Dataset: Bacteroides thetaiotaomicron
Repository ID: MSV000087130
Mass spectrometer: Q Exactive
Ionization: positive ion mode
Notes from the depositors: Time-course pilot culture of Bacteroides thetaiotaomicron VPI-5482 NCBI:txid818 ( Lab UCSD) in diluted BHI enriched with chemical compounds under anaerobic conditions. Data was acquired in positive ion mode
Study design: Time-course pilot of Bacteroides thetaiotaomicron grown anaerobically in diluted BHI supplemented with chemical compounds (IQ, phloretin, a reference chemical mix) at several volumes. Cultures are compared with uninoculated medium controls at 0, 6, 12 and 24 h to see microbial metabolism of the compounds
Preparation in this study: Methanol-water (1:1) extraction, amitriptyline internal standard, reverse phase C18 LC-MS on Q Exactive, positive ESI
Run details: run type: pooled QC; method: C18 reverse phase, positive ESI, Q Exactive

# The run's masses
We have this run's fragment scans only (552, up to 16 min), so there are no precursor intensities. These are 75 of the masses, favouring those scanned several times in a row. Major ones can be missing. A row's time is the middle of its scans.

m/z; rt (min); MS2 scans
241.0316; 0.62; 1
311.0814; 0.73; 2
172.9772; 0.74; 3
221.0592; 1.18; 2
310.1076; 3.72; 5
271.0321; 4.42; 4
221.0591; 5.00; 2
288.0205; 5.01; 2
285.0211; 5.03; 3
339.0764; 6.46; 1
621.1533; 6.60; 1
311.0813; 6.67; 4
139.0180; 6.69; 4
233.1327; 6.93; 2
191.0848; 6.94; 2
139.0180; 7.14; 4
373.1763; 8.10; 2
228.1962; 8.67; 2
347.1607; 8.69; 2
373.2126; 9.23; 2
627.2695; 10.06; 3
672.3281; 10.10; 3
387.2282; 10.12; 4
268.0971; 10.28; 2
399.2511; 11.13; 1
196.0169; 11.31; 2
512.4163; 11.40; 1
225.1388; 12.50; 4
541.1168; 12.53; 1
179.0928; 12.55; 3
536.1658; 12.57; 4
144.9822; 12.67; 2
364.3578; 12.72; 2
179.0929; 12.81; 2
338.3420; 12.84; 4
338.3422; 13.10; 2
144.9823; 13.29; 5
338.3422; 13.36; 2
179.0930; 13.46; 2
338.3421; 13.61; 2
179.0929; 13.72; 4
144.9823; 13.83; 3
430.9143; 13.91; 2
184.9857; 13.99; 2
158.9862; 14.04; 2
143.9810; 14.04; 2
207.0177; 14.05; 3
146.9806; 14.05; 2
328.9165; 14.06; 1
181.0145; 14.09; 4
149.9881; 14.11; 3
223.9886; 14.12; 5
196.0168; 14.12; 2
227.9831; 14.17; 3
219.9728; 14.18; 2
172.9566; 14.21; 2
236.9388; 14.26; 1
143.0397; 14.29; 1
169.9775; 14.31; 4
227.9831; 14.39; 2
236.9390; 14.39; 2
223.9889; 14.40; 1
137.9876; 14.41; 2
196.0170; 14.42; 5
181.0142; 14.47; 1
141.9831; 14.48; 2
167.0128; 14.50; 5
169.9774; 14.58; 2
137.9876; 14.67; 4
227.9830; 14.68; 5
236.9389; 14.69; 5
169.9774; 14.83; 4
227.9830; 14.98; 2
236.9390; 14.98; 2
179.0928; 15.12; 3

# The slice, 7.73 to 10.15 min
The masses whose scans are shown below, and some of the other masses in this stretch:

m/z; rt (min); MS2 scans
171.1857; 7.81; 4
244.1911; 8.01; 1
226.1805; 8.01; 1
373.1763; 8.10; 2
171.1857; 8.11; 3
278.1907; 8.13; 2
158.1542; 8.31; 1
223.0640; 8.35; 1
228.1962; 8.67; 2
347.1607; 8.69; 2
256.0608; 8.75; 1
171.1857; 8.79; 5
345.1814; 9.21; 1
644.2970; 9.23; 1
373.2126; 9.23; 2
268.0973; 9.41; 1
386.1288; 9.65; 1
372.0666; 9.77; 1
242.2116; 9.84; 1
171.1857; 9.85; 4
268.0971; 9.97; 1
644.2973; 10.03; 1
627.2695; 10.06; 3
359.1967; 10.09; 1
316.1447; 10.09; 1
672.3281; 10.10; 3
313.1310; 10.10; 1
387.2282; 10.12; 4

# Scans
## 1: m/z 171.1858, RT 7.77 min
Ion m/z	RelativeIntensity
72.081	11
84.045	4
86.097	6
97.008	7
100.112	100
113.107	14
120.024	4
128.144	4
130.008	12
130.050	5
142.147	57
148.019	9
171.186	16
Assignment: Likely formula C10H22N2 ([M+H]+, ion C10H23N2+).
Peak formulas, by exact mass:
- 171.186 precursor
- 113.107 C6H13N2+ loss of C4H10
- 100.112 C6H14N+ loss of C4H9N
- 86.097 C5H12N+ loss of C5H11N
- 72.081 C4H10N+ loss of C6H13N

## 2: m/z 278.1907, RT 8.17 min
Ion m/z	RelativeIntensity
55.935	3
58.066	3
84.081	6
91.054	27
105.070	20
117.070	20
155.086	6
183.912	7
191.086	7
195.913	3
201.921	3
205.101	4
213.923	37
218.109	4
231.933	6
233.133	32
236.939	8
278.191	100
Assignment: The ion is C20H24N+. Likely class: Dibenzocycloheptenes.
Peak formulas, by exact mass:
- 278.191 precursor
- 233.133 C18H17+ loss of C2H7N
- 218.109 C17H14+•
- 205.101 C16H13+ loss of C4H11N
- 191.086 C15H11+ loss of C5H13N
- 155.086 C12H11+
- 117.070 C9H9+
- 105.070 C8H9+
- 91.054 C7H7+
- 84.081 C5H10N+
- 58.066 C3H8N+

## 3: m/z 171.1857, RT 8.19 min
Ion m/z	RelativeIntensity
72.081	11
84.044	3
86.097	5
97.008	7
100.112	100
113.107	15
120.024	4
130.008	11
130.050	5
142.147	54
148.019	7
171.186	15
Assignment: Likely formula C10H22N2 ([M+H]+, ion C10H23N2+).
Peak formulas, by exact mass:
- 171.186 precursor
- 113.107 C6H13N2+ loss of C4H10
- 100.112 C6H14N+ loss of C4H9N
- 86.097 C5H12N+ loss of C5H11N
- 72.081 C4H10N+ loss of C6H13N

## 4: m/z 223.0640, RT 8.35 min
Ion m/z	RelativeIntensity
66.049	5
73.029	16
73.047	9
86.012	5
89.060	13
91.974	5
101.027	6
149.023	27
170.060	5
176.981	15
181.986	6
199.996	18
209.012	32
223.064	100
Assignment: No confident match or formula.

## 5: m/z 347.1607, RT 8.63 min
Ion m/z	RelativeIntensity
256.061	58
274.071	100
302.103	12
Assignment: Tentative formulas, best first: C18H23N2O5+, score 0.25. Neutral losses: C2H7N to 302.103.

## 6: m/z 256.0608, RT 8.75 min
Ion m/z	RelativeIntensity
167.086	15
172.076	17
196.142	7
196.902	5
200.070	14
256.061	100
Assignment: The ion is C14H10NO4+. This scan alone may not settle the call.
Chance of each structure for C14H9NO4 [M+H]+:
- 7% 4-(3,5-dihydroxyphenyl)-1H-indole-2,3-dione, O=C1Nc2cccc(-c3cc(O)cc(O)c3)c2C1=O
- 4% 5,7-dihydroxy-3-pyridin-3-ylchromen-2-one, O=c1oc2cc(O)cc(O)c2cc1-c1cccnc1
- 89% none of these
Peak formulas, by exact mass:
- 256.061 precursor
- 200.070 C12H10NO2+ loss of C2O2
- 172.076 C11H10NO+ loss of C3O3

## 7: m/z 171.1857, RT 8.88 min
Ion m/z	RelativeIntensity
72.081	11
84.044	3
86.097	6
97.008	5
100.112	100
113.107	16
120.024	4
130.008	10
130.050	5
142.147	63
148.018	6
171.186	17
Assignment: Likely formula C10H22N2 ([M+H]+, ion C10H23N2+).
Chance of each structure for C10H22N2 [M+H]+:
- 17% N,N,N',N'-tetraethylethene-1,2-diamine, CCN(C=CN(CC)CC)CC
- 83% none of these
Peak formulas, by exact mass:
- 171.186 precursor
- 113.107 C6H13N2+ loss of C4H10
- 100.112 C6H14N+ loss of C4H9N
- 86.097 C5H12N+ loss of C5H11N
- 72.081 C4H10N+ loss of C6H13N

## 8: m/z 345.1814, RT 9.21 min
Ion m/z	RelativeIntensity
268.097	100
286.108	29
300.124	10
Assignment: Ion formula probably C19H25N2O4+.
Chance of each structure for C19H21NO4 [M+NH4]+:
- 12% CCCOC(=O)c1cccc(N2C(=O)C3C4CCC(C4)C3C2=O)c1
- 8% CC(C)OC(=O)c1cccc(N2C(=O)C3C4CCC(C4)C3C2=O)c1
- 4% CC(C)OC(=O)c1cc2cc3c4c(c2oc1=O)CCCN4CCC3
- 76% none of these
Peak formulas, by exact mass:
- 300.124 C17H18NO4+ loss of C2H7N
- 286.108 C16H16NO4+ loss of C3H9N
- 268.097 C16H14NO3+

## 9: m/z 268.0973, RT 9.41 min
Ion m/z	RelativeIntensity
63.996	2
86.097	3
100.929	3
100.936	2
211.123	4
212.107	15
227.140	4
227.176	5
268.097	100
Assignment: Tentatively Coumarin 343, O=C(O)c1cc2cc3c4c(c2oc1=O)CCCN4CCC3 or a related isomer (C16H15NO4, [M+H-H2O]+).

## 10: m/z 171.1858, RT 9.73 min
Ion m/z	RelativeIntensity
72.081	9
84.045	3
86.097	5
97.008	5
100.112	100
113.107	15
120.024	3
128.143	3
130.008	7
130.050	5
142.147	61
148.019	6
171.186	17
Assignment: Likely formula C10H22N2 ([M+H]+, ion C10H23N2+).
Chance of each structure for C10H22N2 [M+H]+:
- 17% N,N,N',N'-tetraethylethene-1,2-diamine, CCN(C=CN(CC)CC)CC
- 83% none of these
Peak formulas, by exact mass:
- 171.186 precursor
- 113.107 C6H13N2+ loss of C4H10
- 100.112 C6H14N+ loss of C4H9N
- 86.097 C5H12N+ loss of C5H11N
- 72.081 C4H10N+ loss of C6H13N

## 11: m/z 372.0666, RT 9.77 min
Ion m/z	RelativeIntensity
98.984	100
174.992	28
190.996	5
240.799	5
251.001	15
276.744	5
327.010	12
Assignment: Tentative formulas, best first: C9H20NNaO11P+, score 0.21. Neutral losses: C2H7N to 327.010.

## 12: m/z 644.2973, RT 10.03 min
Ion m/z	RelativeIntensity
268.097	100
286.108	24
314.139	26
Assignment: Ion formula probably C36H42N3O8+. Another ion of the same compound would help confirm this.
Peak formulas, by exact mass:
- 314.139 C18H20NO4+
- 286.108 C16H16NO4+
- 268.097 C16H14NO3+

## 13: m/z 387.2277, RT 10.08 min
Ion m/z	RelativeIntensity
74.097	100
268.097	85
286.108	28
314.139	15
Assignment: Likely formula C22H30N2O4 ([M+H]+, ion C22H31N2O4+).
Peak formulas, by exact mass:
- 314.139 C18H20NO4+ loss of C4H11N
- 286.108 C16H16NO4+
- 74.097 C4H12N+

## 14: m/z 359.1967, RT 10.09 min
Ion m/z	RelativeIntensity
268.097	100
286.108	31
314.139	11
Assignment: Ion formula probably C20H27N2O4+. Some main peaks are unassigned, so the spectrum may be mixed.

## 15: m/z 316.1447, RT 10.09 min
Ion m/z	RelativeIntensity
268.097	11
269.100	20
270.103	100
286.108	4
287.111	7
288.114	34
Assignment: Tentative formulas, best first: C20H18N3O+, score 0.73. The first would be C20H17N3O as [M+H]+. Under C20H18N3O+: peaks explained: 288.114 C18H14N3O+, 270.103 C18H12N3+. Neutral losses: C2H4 to 288.114, C2H6O to 270.103.

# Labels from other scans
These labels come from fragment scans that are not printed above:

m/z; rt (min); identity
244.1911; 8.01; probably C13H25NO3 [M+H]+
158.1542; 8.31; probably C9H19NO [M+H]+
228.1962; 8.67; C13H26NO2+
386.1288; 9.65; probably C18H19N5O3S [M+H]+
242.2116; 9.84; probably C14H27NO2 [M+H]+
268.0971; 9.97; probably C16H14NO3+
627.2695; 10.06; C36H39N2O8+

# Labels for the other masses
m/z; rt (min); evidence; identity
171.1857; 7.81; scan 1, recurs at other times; probably C10H22N2 [M+H]+ (perhaps background, or a peak's tail)
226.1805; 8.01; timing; probably [M+H-H2O]+ of the molecule that gives 244.1911 (C13H25NO3)
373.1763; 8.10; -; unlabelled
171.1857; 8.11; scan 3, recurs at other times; probably C10H22N2 [M+H]+ (perhaps background, or a peak's tail)
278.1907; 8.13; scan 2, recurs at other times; C20H24N+ (perhaps background, or a peak's tail)
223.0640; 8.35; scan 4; unlabelled
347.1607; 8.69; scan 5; unlabelled
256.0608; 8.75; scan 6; probably C14H10NO4+
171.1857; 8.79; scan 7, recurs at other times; probably C10H22N2 [M+H]+ (perhaps background, or a peak's tail)
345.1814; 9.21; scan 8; tentatively C19H25N2O4+
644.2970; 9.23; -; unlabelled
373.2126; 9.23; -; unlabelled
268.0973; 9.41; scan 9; tentatively Coumarin 343 or an isomer, C16H15NO4 [M+H-H2O]+, usually a lab contaminant
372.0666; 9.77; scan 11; unlabelled
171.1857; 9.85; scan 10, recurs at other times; probably C10H22N2 [M+H]+ (perhaps background, or a peak's tail)
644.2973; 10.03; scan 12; tentatively C36H42N3O8+
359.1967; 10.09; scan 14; tentatively C20H27N2O4+ (the spectrum may be mixed)
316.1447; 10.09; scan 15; unlabelled
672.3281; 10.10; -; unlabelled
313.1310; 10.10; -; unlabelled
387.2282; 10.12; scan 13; probably C22H30N2O4 [M+H]+

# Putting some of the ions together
- At 8.01 min, 2 masses probably come from one molecule, C13H25NO3: 244.1911 [M+H]+ and 226.1805 [M+H-H2O]+.